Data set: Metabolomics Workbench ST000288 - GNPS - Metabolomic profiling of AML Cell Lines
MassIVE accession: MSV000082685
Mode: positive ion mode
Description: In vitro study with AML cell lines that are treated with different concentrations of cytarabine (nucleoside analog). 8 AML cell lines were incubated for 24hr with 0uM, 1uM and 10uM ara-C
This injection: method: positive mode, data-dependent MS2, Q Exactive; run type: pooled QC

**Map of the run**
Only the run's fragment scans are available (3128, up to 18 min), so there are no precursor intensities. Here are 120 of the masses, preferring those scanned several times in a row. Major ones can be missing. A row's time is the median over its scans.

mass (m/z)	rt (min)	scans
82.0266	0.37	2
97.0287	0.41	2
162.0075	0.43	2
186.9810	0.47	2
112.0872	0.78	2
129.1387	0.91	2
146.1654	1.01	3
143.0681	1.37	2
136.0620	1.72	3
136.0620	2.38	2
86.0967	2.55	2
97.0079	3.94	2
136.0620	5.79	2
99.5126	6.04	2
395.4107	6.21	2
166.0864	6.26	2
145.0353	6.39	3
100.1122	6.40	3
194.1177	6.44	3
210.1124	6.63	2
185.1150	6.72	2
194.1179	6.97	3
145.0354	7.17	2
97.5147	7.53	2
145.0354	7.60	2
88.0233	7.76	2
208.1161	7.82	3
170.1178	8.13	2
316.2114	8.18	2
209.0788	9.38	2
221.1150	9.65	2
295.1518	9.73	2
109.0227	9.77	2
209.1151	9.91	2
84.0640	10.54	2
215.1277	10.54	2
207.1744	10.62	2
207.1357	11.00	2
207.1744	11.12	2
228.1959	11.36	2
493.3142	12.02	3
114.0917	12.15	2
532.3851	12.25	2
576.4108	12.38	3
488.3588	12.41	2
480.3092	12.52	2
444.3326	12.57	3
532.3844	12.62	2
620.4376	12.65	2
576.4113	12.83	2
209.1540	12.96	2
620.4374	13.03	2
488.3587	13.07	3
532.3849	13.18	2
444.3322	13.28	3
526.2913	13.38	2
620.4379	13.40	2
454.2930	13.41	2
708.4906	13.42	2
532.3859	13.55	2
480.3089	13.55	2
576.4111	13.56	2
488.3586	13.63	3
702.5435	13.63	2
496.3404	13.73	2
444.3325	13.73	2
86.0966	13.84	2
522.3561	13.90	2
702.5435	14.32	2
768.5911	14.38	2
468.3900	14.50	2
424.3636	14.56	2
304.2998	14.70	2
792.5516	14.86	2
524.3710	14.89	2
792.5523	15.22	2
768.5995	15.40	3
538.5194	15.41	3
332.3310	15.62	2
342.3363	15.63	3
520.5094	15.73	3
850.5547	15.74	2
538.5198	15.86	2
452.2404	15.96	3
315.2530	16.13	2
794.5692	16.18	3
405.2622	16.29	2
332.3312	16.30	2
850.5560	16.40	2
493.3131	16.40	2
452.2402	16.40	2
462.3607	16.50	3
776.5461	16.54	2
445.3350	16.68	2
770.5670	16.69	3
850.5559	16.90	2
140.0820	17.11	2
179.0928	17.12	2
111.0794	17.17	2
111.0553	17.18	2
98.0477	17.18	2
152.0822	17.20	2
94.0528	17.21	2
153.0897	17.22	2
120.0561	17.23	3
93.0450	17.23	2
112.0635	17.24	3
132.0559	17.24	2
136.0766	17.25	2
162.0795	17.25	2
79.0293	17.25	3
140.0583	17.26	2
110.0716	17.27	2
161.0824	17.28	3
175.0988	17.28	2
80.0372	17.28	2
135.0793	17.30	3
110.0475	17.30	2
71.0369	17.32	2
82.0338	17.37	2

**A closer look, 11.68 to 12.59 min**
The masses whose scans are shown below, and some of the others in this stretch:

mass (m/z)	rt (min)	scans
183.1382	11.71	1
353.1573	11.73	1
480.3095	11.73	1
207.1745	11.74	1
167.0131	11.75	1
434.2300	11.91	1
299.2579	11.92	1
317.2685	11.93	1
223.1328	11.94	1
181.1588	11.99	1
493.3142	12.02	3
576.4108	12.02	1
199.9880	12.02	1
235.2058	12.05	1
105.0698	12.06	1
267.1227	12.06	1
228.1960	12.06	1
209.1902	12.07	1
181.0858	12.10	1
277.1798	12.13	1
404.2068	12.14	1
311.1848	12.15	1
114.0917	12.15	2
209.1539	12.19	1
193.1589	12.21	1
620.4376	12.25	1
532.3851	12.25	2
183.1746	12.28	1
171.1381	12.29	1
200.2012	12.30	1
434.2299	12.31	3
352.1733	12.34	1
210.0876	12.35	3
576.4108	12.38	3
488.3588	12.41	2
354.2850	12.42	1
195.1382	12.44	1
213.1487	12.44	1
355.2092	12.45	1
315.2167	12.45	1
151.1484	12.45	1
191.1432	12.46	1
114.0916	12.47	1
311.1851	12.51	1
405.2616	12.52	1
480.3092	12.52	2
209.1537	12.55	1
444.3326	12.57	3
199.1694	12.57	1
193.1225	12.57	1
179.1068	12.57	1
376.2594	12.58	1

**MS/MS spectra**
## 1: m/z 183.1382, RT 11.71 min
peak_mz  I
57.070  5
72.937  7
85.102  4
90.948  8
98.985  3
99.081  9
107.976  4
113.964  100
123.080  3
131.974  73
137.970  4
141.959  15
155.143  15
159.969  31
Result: Ion formula probably C11H19O2+. The call may need more than this one scan. Much of the strong signal is not assigned to this ion.

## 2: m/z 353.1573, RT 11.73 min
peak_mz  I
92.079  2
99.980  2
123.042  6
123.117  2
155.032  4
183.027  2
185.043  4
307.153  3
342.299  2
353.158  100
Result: Ion formula probably C16H26NaO7+. Estimated probability 0.84.
Peaks: m/z 353.158 precursor | m/z 307.153 C15H24NaO5+ | m/z 185.043 C6H10NaO5+ | m/z 183.027 C6H8NaO5+ | m/z 155.032 C5H8NaO4+ | m/z 123.117 C9H15+ | m/z 123.042 C5H8NaO2+ | m/z 99.980 C3O4+•

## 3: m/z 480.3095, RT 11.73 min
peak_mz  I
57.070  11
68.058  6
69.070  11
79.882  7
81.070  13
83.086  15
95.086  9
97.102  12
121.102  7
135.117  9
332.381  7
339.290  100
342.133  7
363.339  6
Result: Fragments are those of a lysophosphatidylethanolamine. Mass fits LPE 18:1, C23H46NO7P, as [M+H]+. The chain is known only by its carbons and double bonds.
Peaks: m/z 339.290 C21H39O3+ | m/z 135.117 C10H15+ | m/z 121.102 C9H13+ | m/z 97.102 C7H13+ | m/z 95.086 C7H11+ | m/z 83.086 C6H11+ | m/z 81.070 C6H9+ | m/z 69.070 C5H9+ | m/z 57.070 C4H9+

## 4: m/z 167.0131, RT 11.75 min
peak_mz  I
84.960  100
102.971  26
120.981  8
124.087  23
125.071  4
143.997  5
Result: Likely calcium adduct ion: CaC5H7N2O2+. Estimated probability 0.89.

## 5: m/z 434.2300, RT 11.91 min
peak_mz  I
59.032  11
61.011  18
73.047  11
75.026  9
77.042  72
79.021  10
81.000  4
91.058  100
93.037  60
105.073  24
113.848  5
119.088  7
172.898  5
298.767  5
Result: Ranked ion formulas (unconfirmed): C23H36N3OS2+ 0.13.

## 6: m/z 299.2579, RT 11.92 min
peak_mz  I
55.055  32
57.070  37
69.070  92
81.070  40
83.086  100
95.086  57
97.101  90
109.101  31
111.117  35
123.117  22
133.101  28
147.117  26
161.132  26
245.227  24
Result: Composition C18H35O3+; not identified further. Estimated probability 1.00.
Peaks: m/z 245.227 C18H29+ | m/z 161.132 C12H17+ | m/z 147.117 C11H15+ | m/z 133.101 C10H13+ | m/z 123.117 C9H15+ | m/z 111.117 C8H15+ | m/z 109.101 C8H13+ | m/z 97.101 C7H13+ | m/z 95.086 C7H11+ | m/z 83.086 C6H11+ | m/z 81.070 C6H9+ | m/z 69.070 C5H9+ | m/z 57.070 C4H9+ | m/z 55.055 C4H7+

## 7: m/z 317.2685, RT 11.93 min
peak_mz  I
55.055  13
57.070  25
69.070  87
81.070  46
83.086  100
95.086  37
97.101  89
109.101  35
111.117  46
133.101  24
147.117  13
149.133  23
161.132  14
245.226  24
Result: Ion C18H37O4+, likely [M+H]+ of C18H36O4; structure open. Estimated probability 0.94. Class: Fatty Acyls.
Peaks: m/z 245.226 C18H29+ | m/z 161.132 C12H17+ | m/z 149.133 C11H17+ | m/z 147.117 C11H15+ | m/z 133.101 C10H13+ | m/z 111.117 C8H15+ | m/z 109.101 C8H13+ | m/z 97.101 C7H13+ | m/z 95.086 C7H11+ | m/z 83.086 C6H11+ | m/z 81.070 C6H9+ | m/z 69.070 C5H9+ | m/z 57.070 C4H9+ | m/z 55.055 C4H7+

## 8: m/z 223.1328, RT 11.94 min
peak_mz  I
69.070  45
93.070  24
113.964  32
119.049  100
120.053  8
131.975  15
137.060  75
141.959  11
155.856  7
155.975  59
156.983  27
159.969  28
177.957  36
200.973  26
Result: Composition C13H19O3+; not identified further. Estimated probability 0.96.
Candidates for C13H18O3 [M+H]+, with the chance of each: 5-hydroxypentyl 4-methylbenzoate, Cc1ccc(C(=O)OCCCCCO)cc1 29% | other 71%
Peaks: m/z 137.060 C8H9O2+ | m/z 119.049 C8H7O+ | m/z 93.070 C7H9+ | m/z 69.070 C5H9+

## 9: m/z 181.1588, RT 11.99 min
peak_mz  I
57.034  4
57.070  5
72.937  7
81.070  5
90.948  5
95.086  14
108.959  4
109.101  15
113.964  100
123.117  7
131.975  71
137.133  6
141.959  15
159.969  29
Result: Composition C12H21O+; not identified further. Much of the strong signal is not assigned to this ion.

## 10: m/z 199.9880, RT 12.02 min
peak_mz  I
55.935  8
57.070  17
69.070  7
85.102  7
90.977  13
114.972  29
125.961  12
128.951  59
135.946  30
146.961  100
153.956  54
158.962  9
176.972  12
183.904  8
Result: Likely inorganic or metal-containing ion. Estimated probability 0.80.

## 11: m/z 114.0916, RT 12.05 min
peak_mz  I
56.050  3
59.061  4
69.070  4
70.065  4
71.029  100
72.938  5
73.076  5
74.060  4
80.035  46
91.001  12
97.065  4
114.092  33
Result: Ion formula probably C6H12NO+. Much of the strong signal is not assigned to this ion.

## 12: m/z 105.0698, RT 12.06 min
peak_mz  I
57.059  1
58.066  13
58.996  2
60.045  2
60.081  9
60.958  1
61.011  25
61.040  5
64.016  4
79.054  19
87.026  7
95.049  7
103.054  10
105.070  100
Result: Ion formula probably C8H9+. Possibly formed in the source.

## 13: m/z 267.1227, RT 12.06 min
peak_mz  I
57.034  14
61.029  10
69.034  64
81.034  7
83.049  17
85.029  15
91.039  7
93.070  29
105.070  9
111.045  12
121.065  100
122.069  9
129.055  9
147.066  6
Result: Composition C14H19O5+; not identified further. Estimated probability 1.00.
Candidates for C14H20O6 [M+H-H2O]+, with the chance of each: Cc1ccc(C2OC(CO)C(O)C(C(O)CO)O2)cc1 6% | Cc1ccc(C2OCC(O)C(C(O)C(O)CO)O2)cc1 6% | other 88%
Peaks: m/z 147.066 C6H11O4+ | m/z 129.055 C6H9O3+ | m/z 121.065 C8H9O+ | m/z 111.045 C6H7O2+ | m/z 105.070 C8H9+ | m/z 93.070 C7H9+ | m/z 91.039 C3H7O3+ | m/z 85.029 C4H5O2+ | m/z 83.049 C5H7O+ | m/z 81.034 C5H5O+ | m/z 69.034 C4H5O+ | m/z 61.029 C2H5O2+ | m/z 57.034 C3H5O+

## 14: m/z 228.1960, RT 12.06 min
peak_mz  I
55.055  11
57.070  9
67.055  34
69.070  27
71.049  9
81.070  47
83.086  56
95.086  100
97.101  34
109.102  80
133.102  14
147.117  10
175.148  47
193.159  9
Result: Composition C13H26NO2+; not identified further. Estimated probability 1.00.
Peaks: m/z 193.159 C13H21O+ | m/z 175.148 C13H19+ | m/z 147.117 C11H15+ | m/z 133.102 C10H13+ | m/z 109.102 C8H13+ | m/z 97.101 C7H13+ | m/z 95.086 C7H11+ | m/z 83.086 C6H11+ | m/z 81.070 C6H9+ | m/z 71.049 C4H7O+ | m/z 69.070 C5H9+ | m/z 67.055 C5H7+ | m/z 57.070 C4H9+ | m/z 55.055 C4H7+

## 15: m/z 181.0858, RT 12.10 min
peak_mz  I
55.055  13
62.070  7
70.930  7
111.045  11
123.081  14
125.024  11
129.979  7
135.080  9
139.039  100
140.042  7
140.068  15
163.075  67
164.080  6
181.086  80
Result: Ion C10H13O3+, likely [M+H]+ of C10H12O3; structure open. Estimated probability 0.83.
Peaks: m/z 181.086 precursor | m/z 163.075 C10H11O2+ | m/z 139.039 C7H7O3+ | m/z 135.080 C9H11O+ | m/z 125.024 C6H5O3+ | m/z 123.081 C8H11O+ | m/z 111.045 C6H7O2+ | m/z 55.055 C4H7+

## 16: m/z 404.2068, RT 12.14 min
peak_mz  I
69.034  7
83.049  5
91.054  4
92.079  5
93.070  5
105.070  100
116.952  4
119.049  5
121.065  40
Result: Ion C22H30NO6+, likely [M+NH4]+ of C22H26O6; structure open. Estimated probability 0.96.
Candidates for C22H26O6 [M+NH4]+, with the chance of each: Cc1ccc(C2OC3COC(c4ccc(C)cc4)OC3C(C(O)CO)O2)cc1 47% | Cc1ccc(C2OCC(C(O)C(O)C3COC(c4ccc(C)cc4)O3)O2)cc1 9% | Cc1ccccc1C1OC2COC(c3ccccc3C)OC2C(C(O)CO)O1 4% | Cc1ccc(C2OCC(C3OC(c4ccc(C)cc4)OC3C(O)CO)O2)cc1 3% | other 37%
Peaks: m/z 121.065 C8H9O+ | m/z 119.049 C8H7O+ | m/z 105.070 C8H9+ | m/z 93.070 C7H9+ | m/z 91.054 C7H7+ | m/z 83.049 C5H7O+ | m/z 69.034 C4H5O+

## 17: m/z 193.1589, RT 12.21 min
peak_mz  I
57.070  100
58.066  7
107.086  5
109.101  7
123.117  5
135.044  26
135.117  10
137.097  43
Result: Composition C13H21O+; not identified further. Estimated probability 1.00.
Peaks: m/z 137.097 C9H13O+ | m/z 135.117 C10H15+ | m/z 123.117 C9H15+ | m/z 109.101 C8H13+ | m/z 107.086 C8H11+ | m/z 57.070 C4H9+

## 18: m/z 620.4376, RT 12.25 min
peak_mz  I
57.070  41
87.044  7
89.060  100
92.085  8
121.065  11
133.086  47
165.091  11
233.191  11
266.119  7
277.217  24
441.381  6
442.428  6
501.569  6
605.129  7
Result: Ion C32H62NO10+, likely [M+NH4]+ of C32H58O10; structure open. Estimated probability 0.94.
Candidates for C32H58O10 [M+NH4]+, with the chance of each: Igepal CA, CC(C)(C)CC(C)(C)c1ccc(OCCOCCOCCOCCOCCOCCOCCOCCOCCO)cc1 48% | CCCCCCCCc1ccc(OCCOCCOCCOCCOCCOCCOCCOCCOCCO)cc1 10% | other 42%
Peaks: m/z 442.428 C27H56NO3+ | m/z 277.217 C18H29O2+ | m/z 233.191 C16H25O+ | m/z 165.091 C10H13O2+ | m/z 133.086 C6H13O3+ | m/z 121.065 C8H9O+ | m/z 89.060 C4H9O2+ | m/z 87.044 C4H7O2+ | m/z 57.070 C4H9+

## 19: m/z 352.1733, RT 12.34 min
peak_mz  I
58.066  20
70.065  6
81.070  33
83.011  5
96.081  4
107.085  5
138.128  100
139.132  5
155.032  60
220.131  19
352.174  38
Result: Ion C16H27NNaO6+, likely [M+Na]+ of C16H27NO6; structure open. Estimated probability 0.98.
Peaks: m/z 352.174 precursor | m/z 220.131 C11H19NNaO2+ | m/z 155.032 C5H8NaO4+ | m/z 138.128 C9H16N+ | m/z 107.085 C8H11+ | m/z 96.081 C6H10N+ | m/z 83.011 C2H4NaO2+ | m/z 81.070 C6H9+ | m/z 70.065 C4H8N+ | m/z 58.066 C3H8N+

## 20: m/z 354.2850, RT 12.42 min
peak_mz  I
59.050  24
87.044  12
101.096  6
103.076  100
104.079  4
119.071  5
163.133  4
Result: Ion C17H40NO6+, likely [M+NH4]+ of C17H36O6; structure open. Estimated probability 0.95. Class: Organooxygen compounds.
Candidates for C17H36O6 [M+NH4]+, with the chance of each: CCCCOCCOCCOCOCCOCCOCCCC 37% | other 63%
Peaks: m/z 119.071 C5H11O3+ | m/z 103.076 C5H11O2+ | m/z 101.096 C6H13O+ | m/z 87.044 C4H7O2+ | m/z 59.050 C3H7O+

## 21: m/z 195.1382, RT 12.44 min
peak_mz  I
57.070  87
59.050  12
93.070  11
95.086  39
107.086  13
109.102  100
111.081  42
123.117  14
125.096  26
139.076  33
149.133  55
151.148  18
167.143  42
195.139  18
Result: Composition C12H19O2+; not identified further. Estimated probability 1.00.
Peaks: m/z 195.139 precursor | m/z 167.143 C11H19O+ | m/z 151.148 C11H19+ | m/z 149.133 C11H17+ | m/z 139.076 C8H11O2+ | m/z 125.096 C8H13O+ | m/z 123.117 C9H15+ | m/z 111.081 C7H11O+ | m/z 109.102 C8H13+ | m/z 107.086 C8H11+ | m/z 95.086 C7H11+ | m/z 93.070 C7H9+ | m/z 59.050 C3H7O+ | m/z 57.070 C4H9+

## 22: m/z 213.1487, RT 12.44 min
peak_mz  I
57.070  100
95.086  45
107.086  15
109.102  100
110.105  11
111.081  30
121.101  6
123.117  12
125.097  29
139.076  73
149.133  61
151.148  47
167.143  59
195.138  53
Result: Ion C12H21O3+, likely [M+H]+ of C12H20O3; structure open. Estimated probability 0.94.
Peaks: m/z 195.138 C12H19O2+ | m/z 167.143 C11H19O+ | m/z 151.148 C11H19+ | m/z 149.133 C11H17+ | m/z 139.076 C8H11O2+ | m/z 125.097 C8H13O+ | m/z 123.117 C9H15+ | m/z 121.101 C9H13+ | m/z 111.081 C7H11O+ | m/z 109.102 C8H13+ | m/z 107.086 C8H11+ | m/z 95.086 C7H11+ | m/z 57.070 C4H9+

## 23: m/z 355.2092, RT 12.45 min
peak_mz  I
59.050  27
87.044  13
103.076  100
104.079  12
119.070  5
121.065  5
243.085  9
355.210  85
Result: Ranked ion formulas (unconfirmed): C17H32NaO6+ 0.24.

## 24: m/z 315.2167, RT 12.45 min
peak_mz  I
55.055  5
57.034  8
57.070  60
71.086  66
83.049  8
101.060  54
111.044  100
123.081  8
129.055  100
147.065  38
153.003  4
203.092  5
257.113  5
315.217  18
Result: Composition C17H31O5+; not identified further. Estimated probability 0.98.
Peaks: m/z 315.217 precursor | m/z 203.092 C9H15O5+ | m/z 147.065 C6H11O4+ | m/z 129.055 C6H9O3+ | m/z 123.081 C8H11O+ | m/z 111.044 C6H7O2+ | m/z 101.060 C5H9O2+ | m/z 83.049 C5H7O+ | m/z 71.086 C5H11+ | m/z 57.070 C4H9+ | m/z 57.034 C3H5O+ | m/z 55.055 C4H7+

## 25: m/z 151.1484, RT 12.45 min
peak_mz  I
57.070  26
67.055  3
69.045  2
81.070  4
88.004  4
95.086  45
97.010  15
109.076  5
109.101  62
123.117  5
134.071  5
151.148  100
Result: Composition C11H19+; not identified further. Estimated probability 1.00.
Peaks: m/z 151.148 precursor | m/z 123.117 C9H15+ | m/z 109.101 C8H13+ | m/z 95.086 C7H11+ | m/z 81.070 C6H9+ | m/z 67.055 C5H7+ | m/z 57.070 C4H9+

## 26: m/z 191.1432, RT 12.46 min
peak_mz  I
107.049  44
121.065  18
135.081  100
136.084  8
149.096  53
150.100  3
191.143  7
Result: Composition C13H19O+; not identified further. Estimated probability 1.00.
Peaks: m/z 191.143 precursor | m/z 149.096 C10H13O+ | m/z 135.081 C9H11O+ | m/z 121.065 C8H9O+ | m/z 107.049 C7H7O+

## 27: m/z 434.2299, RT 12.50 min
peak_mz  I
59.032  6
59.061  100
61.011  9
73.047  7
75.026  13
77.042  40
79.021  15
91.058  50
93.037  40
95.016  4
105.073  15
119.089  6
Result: Ranked ion formulas (unconfirmed): C23H36N3OS2+ 0.11.

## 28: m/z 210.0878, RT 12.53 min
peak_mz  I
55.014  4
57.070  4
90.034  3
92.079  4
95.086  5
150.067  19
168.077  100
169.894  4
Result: Ion C9H12N3O3+, likely [M+H]+ of C9H11N3O3; structure open. Estimated probability 0.88.
Peaks: m/z 168.077 C7H10N3O2+ | m/z 150.067 C7H8N3O+ | m/z 95.086 C7H11+ | m/z 57.070 C4H9+

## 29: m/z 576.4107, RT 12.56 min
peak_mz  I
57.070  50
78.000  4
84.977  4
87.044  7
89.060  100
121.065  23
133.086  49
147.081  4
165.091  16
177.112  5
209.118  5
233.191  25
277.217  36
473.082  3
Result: Tentatively Anapoe-X-114, CC(C)(C)CC(C)(C)c1ccc(OCCOCCOCCOCCOCCOCCOCCOCCO)cc1 (C30H54O9, [M+NH4]+). Estimated probability 0.51.
Candidates for C30H54O9 [M+NH4]+, with the chance of each: Anapoe-X-114, CC(C)(C)CC(C)(C)c1ccc(OCCOCCOCCOCCOCCOCCOCCOCCO)cc1 51% | CCCCCCCCc1ccc(OCCOCCOCCOCCOCCOCCOCCOCCO)cc1 11% | other 38%
Peaks: m/z 277.217 C18H29O2+ | m/z 233.191 C16H25O+ | m/z 209.118 C12H17O3+ | m/z 177.112 C8H17O4+ | m/z 165.091 C10H13O2+ | m/z 147.081 C10H11O+ | m/z 133.086 C6H13O3+ | m/z 121.065 C8H9O+ | m/z 89.060 C4H9O2+ | m/z 87.044 C4H7O2+ | m/z 57.070 C4H9+

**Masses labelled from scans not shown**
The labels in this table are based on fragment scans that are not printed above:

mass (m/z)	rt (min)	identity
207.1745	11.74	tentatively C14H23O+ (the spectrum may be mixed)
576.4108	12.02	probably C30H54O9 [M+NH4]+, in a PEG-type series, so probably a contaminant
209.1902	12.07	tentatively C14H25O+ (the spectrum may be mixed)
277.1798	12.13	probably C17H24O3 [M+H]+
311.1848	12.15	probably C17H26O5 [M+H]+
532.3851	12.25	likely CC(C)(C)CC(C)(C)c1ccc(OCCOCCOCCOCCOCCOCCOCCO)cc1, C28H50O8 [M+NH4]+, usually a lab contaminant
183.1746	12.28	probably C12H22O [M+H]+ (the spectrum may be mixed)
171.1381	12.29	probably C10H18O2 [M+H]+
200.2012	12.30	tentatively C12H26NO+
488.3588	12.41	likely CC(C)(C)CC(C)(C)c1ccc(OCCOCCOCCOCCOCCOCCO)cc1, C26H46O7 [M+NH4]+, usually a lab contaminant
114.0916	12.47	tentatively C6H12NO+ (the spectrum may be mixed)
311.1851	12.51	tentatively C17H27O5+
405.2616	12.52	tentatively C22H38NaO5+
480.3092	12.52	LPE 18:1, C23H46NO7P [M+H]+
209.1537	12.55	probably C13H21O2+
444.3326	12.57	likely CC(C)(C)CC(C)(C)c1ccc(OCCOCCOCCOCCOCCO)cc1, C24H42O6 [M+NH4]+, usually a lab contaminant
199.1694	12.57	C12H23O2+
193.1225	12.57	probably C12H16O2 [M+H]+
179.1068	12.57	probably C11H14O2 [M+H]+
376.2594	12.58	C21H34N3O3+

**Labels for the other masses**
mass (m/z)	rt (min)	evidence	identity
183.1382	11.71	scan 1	tentatively C11H19O2+ (the spectrum may be mixed)
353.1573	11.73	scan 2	tentatively C16H26NaO7+
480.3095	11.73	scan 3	LPE 18:1, C23H46NO7P [M+H]+
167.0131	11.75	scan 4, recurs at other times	probably a calcium adduct ion (perhaps background, or a peak's tail)
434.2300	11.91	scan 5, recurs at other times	no label (perhaps background, or a peak's tail)
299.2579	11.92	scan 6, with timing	probably [M+H-H2O]+ of the molecule that gives 317.2685 (C18H36O4)
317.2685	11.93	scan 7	probably C18H36O4 [M+H]+
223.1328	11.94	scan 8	C13H19O3+
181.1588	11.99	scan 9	probably C12H21O+ (the spectrum may be mixed)
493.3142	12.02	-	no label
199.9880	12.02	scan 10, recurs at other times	probably an inorganic or metal-containing ion (perhaps background, or a peak's tail)
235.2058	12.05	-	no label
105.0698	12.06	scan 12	tentatively C8H9+
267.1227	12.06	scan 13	C14H19O5+
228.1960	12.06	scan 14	C13H26NO2+
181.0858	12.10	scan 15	probably C10H12O3 [M+H]+
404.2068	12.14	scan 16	probably C22H26O6 [M+NH4]+
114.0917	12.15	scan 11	tentatively C6H12NO+ (the spectrum may be mixed)
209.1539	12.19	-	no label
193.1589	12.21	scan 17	C13H21O+
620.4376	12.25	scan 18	probably C32H58O10 [M+NH4]+, in a PEG-type series, so probably a contaminant
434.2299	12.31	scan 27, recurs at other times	no label (perhaps background, or a peak's tail)
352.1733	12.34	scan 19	probably C16H27NO6 [M+Na]+
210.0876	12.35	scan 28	probably C9H11N3O3 [M+H]+
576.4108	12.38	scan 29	tentatively Anapoe-X-114, C30H54O9 [M+NH4]+, usually a lab contaminant
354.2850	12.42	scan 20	probably C17H36O6 [M+NH4]+
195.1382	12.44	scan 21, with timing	probably [M+H-H2O]+ of the molecule that gives 213.1487 (C12H20O3)
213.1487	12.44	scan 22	probably C12H20O3 [M+H]+
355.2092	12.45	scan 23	no label
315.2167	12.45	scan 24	C17H31O5+
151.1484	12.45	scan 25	C11H19+
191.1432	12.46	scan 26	C13H19O+

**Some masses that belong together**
- At 11.93 min, 2 masses probably come from one molecule, C18H36O4: 317.2685 [M+H]+ and 299.2579 [M+H-H2O]+.
- At 12.44 min, 2 masses probably come from one molecule, C12H20O3: 213.1487 [M+H]+ and 195.1382 [M+H-H2O]+.